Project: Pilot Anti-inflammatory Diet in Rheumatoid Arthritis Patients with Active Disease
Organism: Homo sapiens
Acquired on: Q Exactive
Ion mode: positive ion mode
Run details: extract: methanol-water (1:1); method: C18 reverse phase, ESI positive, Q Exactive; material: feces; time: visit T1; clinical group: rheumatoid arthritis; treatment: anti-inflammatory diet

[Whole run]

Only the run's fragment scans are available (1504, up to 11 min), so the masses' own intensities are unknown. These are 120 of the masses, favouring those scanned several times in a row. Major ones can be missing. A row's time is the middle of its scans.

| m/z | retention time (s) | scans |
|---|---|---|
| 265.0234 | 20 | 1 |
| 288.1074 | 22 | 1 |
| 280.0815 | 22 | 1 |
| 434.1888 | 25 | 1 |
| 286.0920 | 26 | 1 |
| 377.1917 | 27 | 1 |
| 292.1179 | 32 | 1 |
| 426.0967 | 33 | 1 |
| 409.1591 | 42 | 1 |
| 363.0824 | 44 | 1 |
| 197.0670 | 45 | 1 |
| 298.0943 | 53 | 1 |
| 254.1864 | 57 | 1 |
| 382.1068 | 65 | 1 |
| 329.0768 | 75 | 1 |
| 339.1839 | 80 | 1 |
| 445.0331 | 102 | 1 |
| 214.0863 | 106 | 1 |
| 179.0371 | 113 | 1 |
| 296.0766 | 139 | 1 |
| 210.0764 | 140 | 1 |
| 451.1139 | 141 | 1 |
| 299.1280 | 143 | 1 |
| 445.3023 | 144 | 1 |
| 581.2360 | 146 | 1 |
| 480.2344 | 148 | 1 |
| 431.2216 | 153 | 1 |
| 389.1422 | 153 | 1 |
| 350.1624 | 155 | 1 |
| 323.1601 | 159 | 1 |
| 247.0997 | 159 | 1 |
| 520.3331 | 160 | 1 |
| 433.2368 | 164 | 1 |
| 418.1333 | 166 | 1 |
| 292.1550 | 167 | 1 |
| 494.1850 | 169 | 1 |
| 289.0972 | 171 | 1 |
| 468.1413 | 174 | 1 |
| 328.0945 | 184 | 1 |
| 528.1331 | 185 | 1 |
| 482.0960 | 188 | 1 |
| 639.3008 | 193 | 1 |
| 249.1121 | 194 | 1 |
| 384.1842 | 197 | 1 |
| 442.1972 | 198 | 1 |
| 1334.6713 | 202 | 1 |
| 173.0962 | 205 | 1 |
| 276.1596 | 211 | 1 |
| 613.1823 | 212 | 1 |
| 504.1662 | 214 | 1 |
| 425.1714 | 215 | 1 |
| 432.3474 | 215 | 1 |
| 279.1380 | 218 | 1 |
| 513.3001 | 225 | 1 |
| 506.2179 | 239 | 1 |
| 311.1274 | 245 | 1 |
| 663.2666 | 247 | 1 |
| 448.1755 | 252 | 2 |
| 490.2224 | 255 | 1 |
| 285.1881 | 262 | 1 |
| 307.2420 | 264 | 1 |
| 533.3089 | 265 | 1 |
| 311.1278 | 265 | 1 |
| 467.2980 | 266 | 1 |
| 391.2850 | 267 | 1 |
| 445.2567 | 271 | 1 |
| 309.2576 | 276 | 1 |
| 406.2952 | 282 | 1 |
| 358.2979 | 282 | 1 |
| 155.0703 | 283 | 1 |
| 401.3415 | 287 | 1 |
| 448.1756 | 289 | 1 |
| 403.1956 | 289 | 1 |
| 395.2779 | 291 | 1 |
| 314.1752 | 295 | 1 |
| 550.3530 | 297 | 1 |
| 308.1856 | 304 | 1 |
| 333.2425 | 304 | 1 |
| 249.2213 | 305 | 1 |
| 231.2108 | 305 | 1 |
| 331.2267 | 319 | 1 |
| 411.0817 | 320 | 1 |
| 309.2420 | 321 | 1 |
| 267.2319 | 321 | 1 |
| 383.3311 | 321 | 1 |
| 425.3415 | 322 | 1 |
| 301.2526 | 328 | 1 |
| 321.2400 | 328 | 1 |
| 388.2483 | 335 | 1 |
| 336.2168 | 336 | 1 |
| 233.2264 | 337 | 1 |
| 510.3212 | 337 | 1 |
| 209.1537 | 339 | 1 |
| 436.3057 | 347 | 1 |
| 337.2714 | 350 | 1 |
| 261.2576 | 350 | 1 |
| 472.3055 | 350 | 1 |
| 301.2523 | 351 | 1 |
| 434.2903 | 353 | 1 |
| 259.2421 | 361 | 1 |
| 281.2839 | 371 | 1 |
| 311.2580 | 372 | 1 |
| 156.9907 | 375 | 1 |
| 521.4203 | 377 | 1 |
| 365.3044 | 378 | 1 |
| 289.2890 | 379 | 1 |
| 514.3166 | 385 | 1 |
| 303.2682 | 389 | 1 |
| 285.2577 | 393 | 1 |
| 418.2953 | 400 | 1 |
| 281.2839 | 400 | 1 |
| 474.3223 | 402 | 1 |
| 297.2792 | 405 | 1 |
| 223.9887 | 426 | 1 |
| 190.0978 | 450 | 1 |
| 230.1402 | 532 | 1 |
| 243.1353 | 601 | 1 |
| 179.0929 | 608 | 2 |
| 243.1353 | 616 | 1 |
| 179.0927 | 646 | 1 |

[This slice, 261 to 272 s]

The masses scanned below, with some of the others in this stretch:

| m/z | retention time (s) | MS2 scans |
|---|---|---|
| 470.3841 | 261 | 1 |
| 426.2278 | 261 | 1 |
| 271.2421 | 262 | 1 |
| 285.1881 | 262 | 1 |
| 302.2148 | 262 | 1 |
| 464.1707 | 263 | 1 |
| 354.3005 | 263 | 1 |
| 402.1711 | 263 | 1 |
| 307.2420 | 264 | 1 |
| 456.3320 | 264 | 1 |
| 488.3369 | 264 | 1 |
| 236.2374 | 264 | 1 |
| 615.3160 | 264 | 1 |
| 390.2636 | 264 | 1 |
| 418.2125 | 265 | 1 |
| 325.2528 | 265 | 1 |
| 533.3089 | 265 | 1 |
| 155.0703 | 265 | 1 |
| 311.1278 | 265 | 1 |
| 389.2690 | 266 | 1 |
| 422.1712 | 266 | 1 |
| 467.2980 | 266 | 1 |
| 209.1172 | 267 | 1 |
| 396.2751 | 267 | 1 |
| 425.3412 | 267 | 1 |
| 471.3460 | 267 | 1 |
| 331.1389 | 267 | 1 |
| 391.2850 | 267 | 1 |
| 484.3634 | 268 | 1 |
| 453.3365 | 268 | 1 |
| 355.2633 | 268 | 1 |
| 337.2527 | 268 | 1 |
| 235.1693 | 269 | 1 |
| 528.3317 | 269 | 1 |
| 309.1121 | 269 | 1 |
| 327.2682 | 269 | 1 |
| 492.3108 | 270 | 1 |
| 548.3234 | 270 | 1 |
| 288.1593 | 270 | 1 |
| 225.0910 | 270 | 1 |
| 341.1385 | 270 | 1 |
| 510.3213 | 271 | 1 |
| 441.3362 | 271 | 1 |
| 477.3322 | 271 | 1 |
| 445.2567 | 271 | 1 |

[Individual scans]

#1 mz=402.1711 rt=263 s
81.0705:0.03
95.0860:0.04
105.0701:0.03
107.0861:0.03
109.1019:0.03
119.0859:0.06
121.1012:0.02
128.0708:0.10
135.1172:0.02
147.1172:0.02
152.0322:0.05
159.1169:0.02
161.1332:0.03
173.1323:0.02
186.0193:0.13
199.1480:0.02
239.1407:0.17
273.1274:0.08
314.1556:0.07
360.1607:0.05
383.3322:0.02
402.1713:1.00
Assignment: Precursor loses C2H2O to 360.1607. Fragments with one fitting formula: 161.1332 C12H17+, 159.1169 C12H15+, 147.1172 C11H15+, 135.1172 C10H15+, 128.0708 C6H10NO2+, 121.1012 C9H13+, 119.0859 C9H11+, 107.0861 C8H11+, 105.0701 C8H9+, 95.0860 C7H11+, 81.0705 C6H9+. No formula scored well. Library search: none.

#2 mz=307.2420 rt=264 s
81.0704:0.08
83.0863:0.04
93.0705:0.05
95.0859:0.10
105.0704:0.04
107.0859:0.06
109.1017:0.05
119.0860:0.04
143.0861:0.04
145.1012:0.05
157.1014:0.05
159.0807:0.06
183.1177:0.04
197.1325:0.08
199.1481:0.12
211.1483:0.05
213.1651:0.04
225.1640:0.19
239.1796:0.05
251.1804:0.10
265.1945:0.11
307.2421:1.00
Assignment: Precursor loses C3H6 to 265.1945, C4H8 to 251.1804, C5H8 to 239.1796. Fragments with one fitting formula: 157.1014 C12H13+, 145.1012 C11H13+, 143.0861 C11H11+, 119.0860 C9H11+, 109.1017 C8H13+, 107.0859 C8H11+, 105.0704 C8H9+, 95.0859 C7H11+, 93.0705 C7H9+, 81.0704 C6H9+. No formula scored well. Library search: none.

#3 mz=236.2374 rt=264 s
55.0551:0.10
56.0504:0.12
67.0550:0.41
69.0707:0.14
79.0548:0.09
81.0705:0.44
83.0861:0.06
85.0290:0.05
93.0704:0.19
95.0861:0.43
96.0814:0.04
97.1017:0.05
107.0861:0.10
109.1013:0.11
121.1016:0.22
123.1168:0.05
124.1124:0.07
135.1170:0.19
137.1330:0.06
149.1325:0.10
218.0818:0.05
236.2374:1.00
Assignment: Ion C16H30N+, likely [M+H]+ of C16H29N; structure open. (p = 0.81).
Annotated peaks: 55.0551: C4H7+; 56.0504: C3H6N+; 67.0550: C5H7+; 69.0707: C5H9+; 79.0548: C6H7+; 81.0705: C6H9+; 83.0861: C6H11+; 93.0704: C7H9+; 95.0861: C7H11+; 96.0814: C6H10N+; 97.1017: C7H13+; 107.0861: C8H11+; 109.1013: C8H13+; 121.1016: C9H13+; 123.1168: C9H15+; 124.1124: C8H14N+; 135.1170: C10H15+; 137.1330: C10H17+; 149.1325: C11H17+; 236.2374: C16H30N+ (precursor)
Candidates for C16H29N [M+H]+, with the chance of each: CCCCC=CC=CC=CCCCCCCN (in silico) (12%); other (88%)

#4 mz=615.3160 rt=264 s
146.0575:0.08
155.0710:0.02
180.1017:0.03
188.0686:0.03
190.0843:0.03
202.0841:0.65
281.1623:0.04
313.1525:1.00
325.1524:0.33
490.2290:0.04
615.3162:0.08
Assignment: [M+Na]+ of C33H44N4O6, probably Urobilinogen, CCC1=C(C)C(Cc2[nH]c(Cc3[nH]c(CC4NC(=O)C(C)=C4CC)c(C)c3CCC(=O)O)c(CCC(=O)O)c2C)NC1=O. (p = 0.74). Likely class: Tetrapyrroles and derivatives.
Annotated peaks: 146.0575: C7H9NNaO+; 202.0841: C10H13NNaO2+; 313.1525: C16H22N2NaO3+; 325.1524: C17H22N2NaO3+; 615.3162: C33H44N4NaO6+ (precursor)
Candidates for C33H44N4O6 [M+Na]+, with the chance of each: Urobilinogen, CCC1=C(C)C(Cc2[nH]c(Cc3[nH]c(CC4NC(=O)C(C)=C4CC)c(C)c3CCC(=O)O)c(CCC(=O)O)c2C)NC1=O (74%); CCC1=C(C)C(Cc2[nH]c(Cc3[nH]c(CC4NC(=O)C(CC)=C4C)c(C)c3CCC(=O)O)c(CCC(=O)O)c2C)NC1=O (8%); other (18%)

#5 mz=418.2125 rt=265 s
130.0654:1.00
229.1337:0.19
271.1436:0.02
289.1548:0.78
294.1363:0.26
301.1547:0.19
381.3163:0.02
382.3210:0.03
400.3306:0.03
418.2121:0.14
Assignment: Ion C25H28N3O3+, likely [M+H]+ of C25H27N3O3; structure open. (p = 0.83).
Annotated peaks: 130.0654: C9H8N+; 229.1337: C14H17N2O+; 289.1548: C16H21N2O3+; 294.1363: C18H18N2O2+•; 301.1547: C17H21N2O3+; 418.2121: C25H28N3O3+ (precursor)

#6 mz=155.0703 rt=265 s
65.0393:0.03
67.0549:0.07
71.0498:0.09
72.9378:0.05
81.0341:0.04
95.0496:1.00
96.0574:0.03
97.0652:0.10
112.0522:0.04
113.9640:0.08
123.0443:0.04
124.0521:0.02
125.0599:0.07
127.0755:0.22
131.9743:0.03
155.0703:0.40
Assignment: Level 3: related to the [M+H]+ ion of 3,4-Dimethoxy-5-hydroxybenzaldehyde, COc1cc(C=O)cc(O)c1OC, with -CO (-27.9949 Da). Likely C8H10O3, observed as [M+H]+. The scaffold is a hypothesis.
Annotated peaks: 65.0393: C5H5+; 67.0549: C5H7+; 95.0496: C6H7O+; 123.0443: C7H7O2+; 127.0755: C7H11O2+; 155.0703: C8H11O3+ (precursor)

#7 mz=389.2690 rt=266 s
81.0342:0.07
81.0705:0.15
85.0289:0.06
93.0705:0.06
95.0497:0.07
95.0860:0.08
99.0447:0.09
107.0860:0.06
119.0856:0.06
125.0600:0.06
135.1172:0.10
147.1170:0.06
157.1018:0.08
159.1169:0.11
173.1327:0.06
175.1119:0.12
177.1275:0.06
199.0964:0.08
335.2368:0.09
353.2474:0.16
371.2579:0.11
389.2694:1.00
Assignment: Composition C24H37O4+; not identified further. (p = 1.00). Likely class: Steroids and steroid derivatives.
Annotated peaks: 81.0342: C5H5O+; 81.0705: C6H9+; 85.0289: C4H5O2+; 93.0705: C7H9+; 95.0497: C6H7O+; 95.0860: C7H11+; 99.0447: C5H7O2+; 107.0860: C8H11+; 119.0856: C9H11+; 125.0600: C7H9O2+; 135.1172: C10H15+; 147.1170: C11H15+; 157.1018: C12H13+; 159.1169: C12H15+; 173.1327: C13H17+; 175.1119: C12H15O+; 177.1275: C12H17O+; 199.0964: C10H15O4+; 335.2368: C24H31O+; 353.2474: C24H33O2+; 371.2579: C24H35O3+; 389.2694: C24H37O4+ (precursor)

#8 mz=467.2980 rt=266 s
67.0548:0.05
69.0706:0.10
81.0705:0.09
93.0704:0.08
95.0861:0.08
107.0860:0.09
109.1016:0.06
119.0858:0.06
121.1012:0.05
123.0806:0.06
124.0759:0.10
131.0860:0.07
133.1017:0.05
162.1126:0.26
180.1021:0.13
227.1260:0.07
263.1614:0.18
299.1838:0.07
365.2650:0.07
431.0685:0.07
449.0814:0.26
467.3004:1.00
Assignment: Fragments with one fitting formula: 162.1126 C7H16NO3+, 133.1017 C10H13+, 131.0860 C10H11+, 124.0759 C7H10NO+, 123.0806 C8H11O+, 121.1012 C9H13+, 119.0858 C9H11+, 109.1016 C8H13+, 107.0860 C8H11+, 95.0861 C7H11+, 93.0704 C7H9+, 81.0705 C6H9+, 67.0548 C5H7+. No formula scored well. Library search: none.

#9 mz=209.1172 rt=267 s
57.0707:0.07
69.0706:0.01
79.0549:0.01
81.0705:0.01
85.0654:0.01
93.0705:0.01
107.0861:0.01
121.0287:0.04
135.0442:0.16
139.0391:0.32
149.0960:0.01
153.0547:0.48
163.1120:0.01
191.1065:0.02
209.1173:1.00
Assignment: Composition C12H17O3+; not identified further. (p = 1.00).
Annotated peaks: 57.0707: C4H9+; 121.0287: C7H5O2+; 135.0442: C8H7O2+; 139.0391: C7H7O3+; 153.0547: C8H9O3+; 209.1173: C12H17O3+ (precursor)

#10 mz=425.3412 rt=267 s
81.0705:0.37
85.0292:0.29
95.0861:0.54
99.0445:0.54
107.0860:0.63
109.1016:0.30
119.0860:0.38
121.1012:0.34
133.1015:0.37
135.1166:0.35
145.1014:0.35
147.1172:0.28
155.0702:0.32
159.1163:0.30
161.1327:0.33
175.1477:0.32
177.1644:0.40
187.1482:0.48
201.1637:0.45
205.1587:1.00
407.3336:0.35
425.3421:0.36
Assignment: Ion C29H45O2+, likely [M+H]+ of C29H44O2; structure open. (p = 0.89). Likely class: Prenol lipids.
Annotated peaks: 81.0705: C6H9+; 85.0292: C4H5O2+; 95.0861: C7H11+; 99.0445: C5H7O2+; 107.0860: C8H11+; 109.1016: C8H13+; 119.0860: C9H11+; 121.1012: C9H13+; 133.1015: C10H13+; 135.1166: C10H15+; 145.1014: C11H13+; 147.1172: C11H15+; 159.1163: C12H15+; 161.1327: C12H17+; 175.1477: C13H19+; 177.1644: C13H21+; 187.1482: C14H19+; 201.1637: C15H21+; 205.1587: C14H21O+; 425.3421: C29H45O2+ (precursor)
Candidates for C29H44O2 [M+H]+, with the chance of each: CC1(C)CCC2=C(C1)C1CCC3C4(C)CCC(=O)C(C)(C)C4CCC3(C)C1(C)CC2=O (in silico) (11%); CC1CCC2(C=O)CCC3(C)C(=CCC4C5(C)CCC(=O)C(C)(C)C5CCC43C)C2C1 (5%); other (84%)

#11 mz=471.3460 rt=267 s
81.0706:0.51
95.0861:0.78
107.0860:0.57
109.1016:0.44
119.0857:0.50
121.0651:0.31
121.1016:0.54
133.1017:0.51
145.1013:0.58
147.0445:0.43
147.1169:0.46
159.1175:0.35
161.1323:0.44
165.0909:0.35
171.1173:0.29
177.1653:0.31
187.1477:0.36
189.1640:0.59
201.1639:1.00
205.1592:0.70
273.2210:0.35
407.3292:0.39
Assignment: Composition C30H47O4+; not identified further. (p = 1.00). Likely class: Prenol lipids.
Annotated peaks: 81.0706: C6H9+; 95.0861: C7H11+; 107.0860: C8H11+; 109.1016: C8H13+; 119.0857: C9H11+; 121.0651: C8H9O+; 121.1016: C9H13+; 133.1017: C10H13+; 145.1013: C11H13+; 147.0445: C9H7O2+; 147.1169: C11H15+; 159.1175: C12H15+; 161.1323: C12H17+; 165.0909: C10H13O2+; 171.1173: C13H15+; 187.1477: C14H19+; 189.1640: C14H21+; 201.1639: C15H21+; 205.1592: C14H21O+; 273.2210: C19H29O+

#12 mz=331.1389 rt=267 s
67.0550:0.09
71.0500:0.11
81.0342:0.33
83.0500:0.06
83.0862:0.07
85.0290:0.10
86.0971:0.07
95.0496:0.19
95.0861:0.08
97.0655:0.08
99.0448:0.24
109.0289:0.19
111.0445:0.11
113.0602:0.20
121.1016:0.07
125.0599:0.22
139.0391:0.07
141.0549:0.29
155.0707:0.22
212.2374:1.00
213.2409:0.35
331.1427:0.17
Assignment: Ion formula probably C15H23O8+. (p = 0.59).
Annotated peaks: 67.0550: C5H7+; 71.0500: C4H7O+; 81.0342: C5H5O+; 83.0500: C5H7O+; 83.0862: C6H11+; 85.0290: C4H5O2+; 95.0496: C6H7O+; 95.0861: C7H11+; 97.0655: C6H9O+; 99.0448: C5H7O2+; 109.0289: C6H5O2+; 111.0445: C6H7O2+; 113.0602: C6H9O2+; 121.1016: C9H13+; 125.0599: C7H9O2+; 139.0391: C7H7O3+; 141.0549: C7H9O3+; 155.0707: C8H11O3+; 331.1427: C15H23O8+ (precursor)

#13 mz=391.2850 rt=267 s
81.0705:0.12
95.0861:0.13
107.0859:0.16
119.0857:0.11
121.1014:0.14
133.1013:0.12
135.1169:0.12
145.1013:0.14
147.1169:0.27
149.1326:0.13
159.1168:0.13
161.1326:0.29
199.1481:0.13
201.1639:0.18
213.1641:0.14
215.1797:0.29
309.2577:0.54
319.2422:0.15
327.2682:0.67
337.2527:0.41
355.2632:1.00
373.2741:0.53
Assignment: [M+H]+ of 12-Ketolithocholic acid (C24H38O4); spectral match. C(=O)(O)CCC(C)C1CCC2C3CCC4CC(O)CCC4(C)C3CC(=O)C12C.
Annotated peaks: 95.0861: C7H11+; 107.0859: C8H11+; 119.0857: C9H11+; 121.1014: C9H13+; 133.1013: C10H13+; 135.1169: C10H15+; 145.1013: C11H13+; 147.1169: C11H15+; 149.1326: C11H17+; 159.1168: C12H15+; 161.1326: C12H17+; 199.1481: C15H19+; 201.1639: C15H21+; 213.1641: C16H21+; 215.1797: C16H23+; 309.2577: C23H33+; 319.2422: C24H31+; 327.2682: C23H35O+; 337.2527: C24H33O+; 355.2632: C24H35O2+; 373.2741: C24H37O3+

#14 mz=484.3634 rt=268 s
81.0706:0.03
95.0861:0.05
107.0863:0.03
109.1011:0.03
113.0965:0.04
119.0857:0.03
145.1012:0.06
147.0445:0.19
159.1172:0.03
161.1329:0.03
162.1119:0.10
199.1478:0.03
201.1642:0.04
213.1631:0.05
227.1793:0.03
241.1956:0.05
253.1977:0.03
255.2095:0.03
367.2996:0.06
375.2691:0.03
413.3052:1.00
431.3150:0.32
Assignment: Ion C27H50NO6+, likely [M+NH4]+ of C27H46O6; structure open. (p = 0.90). Likely class: Steroids and steroid derivatives.
Annotated peaks: 95.0861: C7H11+; 145.1012: C11H13+; 147.0445: C9H7O2+; 162.1119: C7H16NO3+; 241.1956: C18H25+; 367.2996: C26H39O+; 413.3052: C27H41O3+
Candidates for C27H46O6 [M+NH4]+, with the chance of each: CC(CCC(O)C(C)C(=O)O)C1CCC2C3C(O)CC4CC(O)CCC4(C)C3CC(O)C12C (20%); CC(CCCC(CO)C(=O)O)C1CCC2C3C(O)CC4CC(O)CCC4(C)C3CC(O)C12C (12%); CC(CCCC(C)C1CCC2C3C(O)C(O)C4CC(O)CCC4(C)C3CC(O)C12C)C(=O)O (7%); CC(CC(O)CC(C)C1CCC2C3C(O)CC4CC(O)CCC4(C)C3CC(O)C12C)C(=O)O (4%); CC(CCCC(C)C1CCC2C3C(O)CC4CC(O)C(O)CC4(C)C3CC(O)C12C)C(=O)O (4%); other (53%)

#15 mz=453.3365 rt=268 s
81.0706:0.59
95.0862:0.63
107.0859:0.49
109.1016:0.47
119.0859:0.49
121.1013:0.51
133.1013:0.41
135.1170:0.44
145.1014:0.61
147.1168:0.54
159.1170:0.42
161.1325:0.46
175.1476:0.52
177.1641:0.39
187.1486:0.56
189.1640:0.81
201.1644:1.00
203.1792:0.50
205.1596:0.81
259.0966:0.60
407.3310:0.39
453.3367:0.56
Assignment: Composition C30H45O3+; not identified further. (p = 1.00). Likely class: Prenol lipids.
Annotated peaks: 81.0706: C6H9+; 95.0862: C7H11+; 107.0859: C8H11+; 109.1016: C8H13+; 119.0859: C9H11+; 121.1013: C9H13+; 133.1013: C10H13+; 135.1170: C10H15+; 145.1014: C11H13+; 147.1168: C11H15+; 159.1170: C12H15+; 161.1325: C12H17+; 175.1476: C13H19+; 177.1641: C13H21+; 187.1486: C14H19+; 189.1640: C14H21+; 201.1644: C15H21+; 203.1792: C15H23+; 205.1596: C14H21O+; 407.3310: C29H43O+; 453.3367: C30H45O3+ (precursor)

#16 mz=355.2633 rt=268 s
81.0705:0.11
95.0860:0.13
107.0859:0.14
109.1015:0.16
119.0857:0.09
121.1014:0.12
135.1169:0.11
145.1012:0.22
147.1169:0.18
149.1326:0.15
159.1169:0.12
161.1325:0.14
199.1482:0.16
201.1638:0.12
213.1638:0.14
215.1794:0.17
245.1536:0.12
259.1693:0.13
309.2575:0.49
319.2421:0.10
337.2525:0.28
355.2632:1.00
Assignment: Composition C24H35O2+; not identified further. (p = 1.00). Likely class: Steroids and steroid derivatives. Possibly formed in the source.
Annotated peaks: 81.0705: C6H9+; 95.0860: C7H11+; 107.0859: C8H11+; 109.1015: C8H13+; 119.0857: C9H11+; 121.1014: C9H13+; 135.1169: C10H15+; 145.1012: C11H13+; 147.1169: C11H15+; 149.1326: C11H17+; 159.1169: C12H15+; 161.1325: C12H17+; 199.1482: C15H19+; 201.1638: C15H21+; 213.1638: C16H21+; 215.1794: C16H23+; 245.1536: C16H21O2+; 259.1693: C17H23O2+; 309.2575: C23H33+; 319.2421: C24H31+; 337.2525: C24H33O+; 355.2632: C24H35O2+ (precursor)

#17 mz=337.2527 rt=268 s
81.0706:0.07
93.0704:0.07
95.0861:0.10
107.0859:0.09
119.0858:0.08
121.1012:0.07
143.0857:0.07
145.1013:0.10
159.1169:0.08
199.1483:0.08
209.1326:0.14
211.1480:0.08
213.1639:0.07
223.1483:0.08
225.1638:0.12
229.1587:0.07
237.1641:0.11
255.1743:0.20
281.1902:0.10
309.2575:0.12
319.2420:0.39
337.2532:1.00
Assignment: Composition C24H33O+; not identified further. (p = 0.90).
Annotated peaks: 81.0706: C6H9+; 93.0704: C7H9+; 95.0861: C7H11+; 107.0859: C8H11+; 119.0858: C9H11+; 121.1012: C9H13+; 143.0857: C11H11+; 145.1013: C11H13+; 159.1169: C12H15+; 199.1483: C15H19+; 209.1326: C16H17+; 211.1480: C16H19+; 213.1639: C16H21+; 223.1483: C17H19+; 225.1638: C17H21+; 229.1587: C16H21O+; 237.1641: C18H21+; 255.1743: C18H23O+; 281.1902: C20H25O+; 309.2575: C23H33+; 319.2420: C24H31+; 337.2532: C24H33O+ (precursor)

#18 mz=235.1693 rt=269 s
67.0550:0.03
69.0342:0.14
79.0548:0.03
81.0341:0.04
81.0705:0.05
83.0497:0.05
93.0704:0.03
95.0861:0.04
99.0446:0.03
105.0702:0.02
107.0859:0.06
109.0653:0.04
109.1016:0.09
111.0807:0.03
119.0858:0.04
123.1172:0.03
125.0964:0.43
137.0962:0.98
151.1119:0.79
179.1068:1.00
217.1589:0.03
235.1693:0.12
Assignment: Composition C15H23O2+; not identified further. (p = 1.00).
Annotated peaks: 69.0342: C4H5O+; 81.0705: C6H9+; 83.0497: C5H7O+; 95.0861: C7H11+; 107.0859: C8H11+; 109.1016: C8H13+; 125.0964: C8H13O+; 137.0962: C9H13O+; 151.1119: C10H15O+; 179.1068: C11H15O2+; 235.1693: C15H23O2+ (precursor)

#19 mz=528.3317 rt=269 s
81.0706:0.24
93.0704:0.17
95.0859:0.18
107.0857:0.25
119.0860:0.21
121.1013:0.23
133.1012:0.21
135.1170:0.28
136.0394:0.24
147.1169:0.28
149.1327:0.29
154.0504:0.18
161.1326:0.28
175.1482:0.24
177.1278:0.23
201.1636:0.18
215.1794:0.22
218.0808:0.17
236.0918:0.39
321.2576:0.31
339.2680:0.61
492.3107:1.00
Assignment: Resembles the [M+H]+ spectrum of Ldopa-hdca (CC(CCC(=O)NC(Cc1ccc(O)c(O)c1)C(=O)O)C1CCC2C3CC(O)C4CC(O)CCC4(C)C3CCC12C, m/z 572.3582); the precursor differs by -C2H4O. That gives C31H45NO6 ([M+H]+). The scaffold is a hypothesis.
Annotated peaks: 81.0706: C6H9+; 93.0704: C7H9+; 95.0859: C7H11+; 107.0857: C8H11+; 119.0860: C9H11+; 121.1013: C9H13+; 133.1012: C10H13+; 135.1170: C10H15+; 147.1169: C11H15+; 149.1327: C11H17+; 154.0504: C7H8NO3+; 161.1326: C12H17+; 175.1482: C13H19+; 177.1278: C12H17O+; 201.1636: C15H21+; 215.1794: C16H23+; 236.0918: C12H14NO4+; 321.2576: C24H33+; 339.2680: C24H35O+; 492.3107: C31H42NO4+

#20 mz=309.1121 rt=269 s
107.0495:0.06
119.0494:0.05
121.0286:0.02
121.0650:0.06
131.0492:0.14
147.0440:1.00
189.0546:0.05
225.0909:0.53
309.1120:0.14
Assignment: Putatively Bisdemethoxycurcumin (C19H16O4, [M+H]+): O=C(C=Cc1ccc(O)cc1)CC(=O)C=Cc1ccc(O)cc1 Could also be 5-hydroxy-1,7-bis(4-hydroxyphenyl)hepta-1,4,6-trien-3-one (O=C(C=Cc1ccc(O)cc1)C=C(O)C=Cc1ccc(O)cc1). Class: Phenylpropanoids and polyketides > Diarylheptanoids.
Annotated peaks: 107.0495: C7H7O+; 119.0494: C8H7O+; 121.0286: C7H5O2+; 121.0650: C8H9O+; 131.0492: C9H7O+; 147.0440: C9H7O2+; 189.0546: C11H9O3+; 225.0909: C15H13O2+; 309.1120: C19H17O4+ (precursor)

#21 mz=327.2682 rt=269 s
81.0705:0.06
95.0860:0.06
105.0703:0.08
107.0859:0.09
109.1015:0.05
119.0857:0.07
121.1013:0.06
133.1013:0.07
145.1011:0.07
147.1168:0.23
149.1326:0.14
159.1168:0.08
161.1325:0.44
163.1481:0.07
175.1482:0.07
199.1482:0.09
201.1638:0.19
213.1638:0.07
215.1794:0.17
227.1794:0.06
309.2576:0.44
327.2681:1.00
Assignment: Composition C23H35O+; not identified further. (p = 1.00). Likely class: Steroids and steroid derivatives.
Annotated peaks: 81.0705: C6H9+; 95.0860: C7H11+; 105.0703: C8H9+; 107.0859: C8H11+; 109.1015: C8H13+; 119.0857: C9H11+; 121.1013: C9H13+; 133.1013: C10H13+; 145.1011: C11H13+; 147.1168: C11H15+; 149.1326: C11H17+; 159.1168: C12H15+; 161.1325: C12H17+; 163.1481: C12H19+; 175.1482: C13H19+; 199.1482: C15H19+; 201.1638: C15H21+; 213.1638: C16H21+; 215.1794: C16H23+; 227.1794: C17H23+; 309.2576: C23H33+; 327.2681: C23H35O+ (precursor)

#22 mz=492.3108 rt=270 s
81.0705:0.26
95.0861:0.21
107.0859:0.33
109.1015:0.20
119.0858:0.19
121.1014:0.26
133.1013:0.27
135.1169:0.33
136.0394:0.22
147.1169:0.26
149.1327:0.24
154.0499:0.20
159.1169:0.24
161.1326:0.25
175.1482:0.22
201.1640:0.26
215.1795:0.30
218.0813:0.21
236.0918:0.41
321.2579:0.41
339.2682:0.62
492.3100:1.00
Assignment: Ion C31H42NO4+, likely [M+H-2H2O]+ of C31H45NO6; structure open. (p = 0.86). Likely class: Steroids and steroid derivatives.
Annotated peaks: 81.0705: C6H9+; 95.0861: C7H11+; 107.0859: C8H11+; 109.1015: C8H13+; 119.0858: C9H11+; 121.1014: C9H13+; 133.1013: C10H13+; 135.1169: C10H15+; 136.0394: C7H6NO2+; 147.1169: C11H15+; 149.1327: C11H17+; 154.0499: C7H8NO3+; 159.1169: C12H15+; 161.1326: C12H17+; 175.1482: C13H19+; 201.1640: C15H21+; 215.1795: C16H23+; 218.0813: C12H12NO3+; 236.0918: C12H14NO4+; 321.2579: C24H33+; 339.2682: C24H35O+; 492.3100: C31H42NO4+ (precursor)
Candidates for C31H45NO6 [M+H-2H2O]+, with the chance of each: CC(CCC(=O)Nc1ccc(O)c(C(=O)O)c1)C1CCC2C3CCC4CC(O)CCC4(C)C3CC(O)C12C (in silico) (12%); CC(CCC(=O)Nc1ccc(O)c(C(=O)O)c1)C1CCC2C3C(O)CC4CC(O)CCC4(C)C3CCC12C (5%); other (83%)

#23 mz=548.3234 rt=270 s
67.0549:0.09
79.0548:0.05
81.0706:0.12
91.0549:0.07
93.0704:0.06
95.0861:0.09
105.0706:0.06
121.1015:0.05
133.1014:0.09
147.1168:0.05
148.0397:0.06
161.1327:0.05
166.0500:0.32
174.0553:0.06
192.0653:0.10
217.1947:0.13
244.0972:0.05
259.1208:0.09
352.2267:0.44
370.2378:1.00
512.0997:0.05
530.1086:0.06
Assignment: Fragments with one fitting formula: 147.1168 C11H15+, 133.1014 C10H13+, 121.1015 C9H13+, 95.0861 C7H11+, 93.0704 C7H9+, 91.0549 C7H7+. No formula scored well. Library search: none.

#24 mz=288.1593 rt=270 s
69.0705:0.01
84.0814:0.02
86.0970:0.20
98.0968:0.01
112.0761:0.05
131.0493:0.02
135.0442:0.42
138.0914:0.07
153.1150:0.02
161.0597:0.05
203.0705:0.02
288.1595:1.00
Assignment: Piperanine, C17H21NO3, [M+H]+, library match (level 2). SMILES O=C(C=CCCc1ccc2c(c1)OCO2)N1CCCCC1.
Annotated peaks: 69.0705: C5H9+; 84.0814: C5H10N+ tetrahydropyridinium (piperidine type); 86.0970: C5H12N+ (*N1CCCCC1); 98.0968: C6H12N+; 112.0761: C6H10NO+ (*C(=O)N1CCCCC1); 131.0493: C9H7O+; 135.0442: C8H7O2+ methylenedioxybenzyl or methoxybenzoyl; 138.0914: C8H12NO+ (*C=CC(=O)N1CCCCC1); 161.0597: C10H9O2+; 203.0705: C12H11O3+ (*C(=O)C=CCCc1ccc2c(c1)OCO2); 288.1595: C17H22NO3+ (precursor)

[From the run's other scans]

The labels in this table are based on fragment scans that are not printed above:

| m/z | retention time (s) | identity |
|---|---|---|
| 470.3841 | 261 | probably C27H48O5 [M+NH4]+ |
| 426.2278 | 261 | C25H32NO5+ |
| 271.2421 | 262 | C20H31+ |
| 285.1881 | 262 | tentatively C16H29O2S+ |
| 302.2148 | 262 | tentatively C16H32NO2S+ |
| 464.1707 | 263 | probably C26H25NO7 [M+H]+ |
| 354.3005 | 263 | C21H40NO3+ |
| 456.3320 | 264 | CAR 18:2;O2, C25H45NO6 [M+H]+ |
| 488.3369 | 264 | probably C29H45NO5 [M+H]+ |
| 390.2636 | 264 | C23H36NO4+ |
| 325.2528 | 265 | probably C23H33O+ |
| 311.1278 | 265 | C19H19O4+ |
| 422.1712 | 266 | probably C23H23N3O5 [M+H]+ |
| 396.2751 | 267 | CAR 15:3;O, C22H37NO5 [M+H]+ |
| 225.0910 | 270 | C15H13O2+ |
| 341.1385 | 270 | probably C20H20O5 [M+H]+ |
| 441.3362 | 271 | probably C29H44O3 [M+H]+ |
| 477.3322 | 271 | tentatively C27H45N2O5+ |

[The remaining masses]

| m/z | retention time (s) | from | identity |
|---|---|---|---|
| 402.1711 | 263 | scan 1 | unlabelled |
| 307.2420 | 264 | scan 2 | unlabelled |
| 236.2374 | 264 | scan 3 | probably C16H29N [M+H]+ |
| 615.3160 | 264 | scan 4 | likely Urobilinogen, C33H44N4O6 [M+Na]+ |
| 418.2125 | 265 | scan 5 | probably C25H27N3O3 [M+H]+ |
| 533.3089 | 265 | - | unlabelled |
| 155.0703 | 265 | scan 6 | probably C8H10O3 [M+H]+ |
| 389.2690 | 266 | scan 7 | C24H37O4+ |
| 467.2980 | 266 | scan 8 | unlabelled |
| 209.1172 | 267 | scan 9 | C12H17O3+ |
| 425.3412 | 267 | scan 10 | probably C29H44O2 [M+H]+ |
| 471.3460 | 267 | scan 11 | C30H47O4+ |
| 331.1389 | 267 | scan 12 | tentatively C15H23O8+ |
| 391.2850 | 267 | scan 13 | putatively 12-Ketolithocholic acid, C24H38O4 [M+H]+ |
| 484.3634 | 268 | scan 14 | probably C27H46O6 [M+NH4]+ |
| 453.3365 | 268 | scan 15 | C30H45O3+ |
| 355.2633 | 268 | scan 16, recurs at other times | C24H35O2+ (perhaps background, or a peak's tail) |
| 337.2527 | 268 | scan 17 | C24H33O+ |
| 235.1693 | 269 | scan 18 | C15H23O2+ |
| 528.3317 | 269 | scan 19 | probably C31H45NO6 [M+H]+ |
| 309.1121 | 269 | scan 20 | putatively Bisdemethoxycurcumin or an isomer, C19H16O4 [M+H]+ |
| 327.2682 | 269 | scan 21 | C23H35O+ |
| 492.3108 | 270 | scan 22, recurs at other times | probably C31H45NO6 [M+H-2H2O]+ (perhaps background, or a peak's tail) |
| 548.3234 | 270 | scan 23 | unlabelled |
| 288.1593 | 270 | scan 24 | putatively Piperanine, C17H21NO3 [M+H]+ |
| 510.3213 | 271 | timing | probably [M+H-H2O]+ of the molecule that gives 528.3317 (C31H45NO6) |
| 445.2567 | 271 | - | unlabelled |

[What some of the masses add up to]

- At 269 s, 2 masses probably come from one molecule, C31H45NO6: 528.3317 [M+H]+ and 510.3213 [M+H-H2O]+.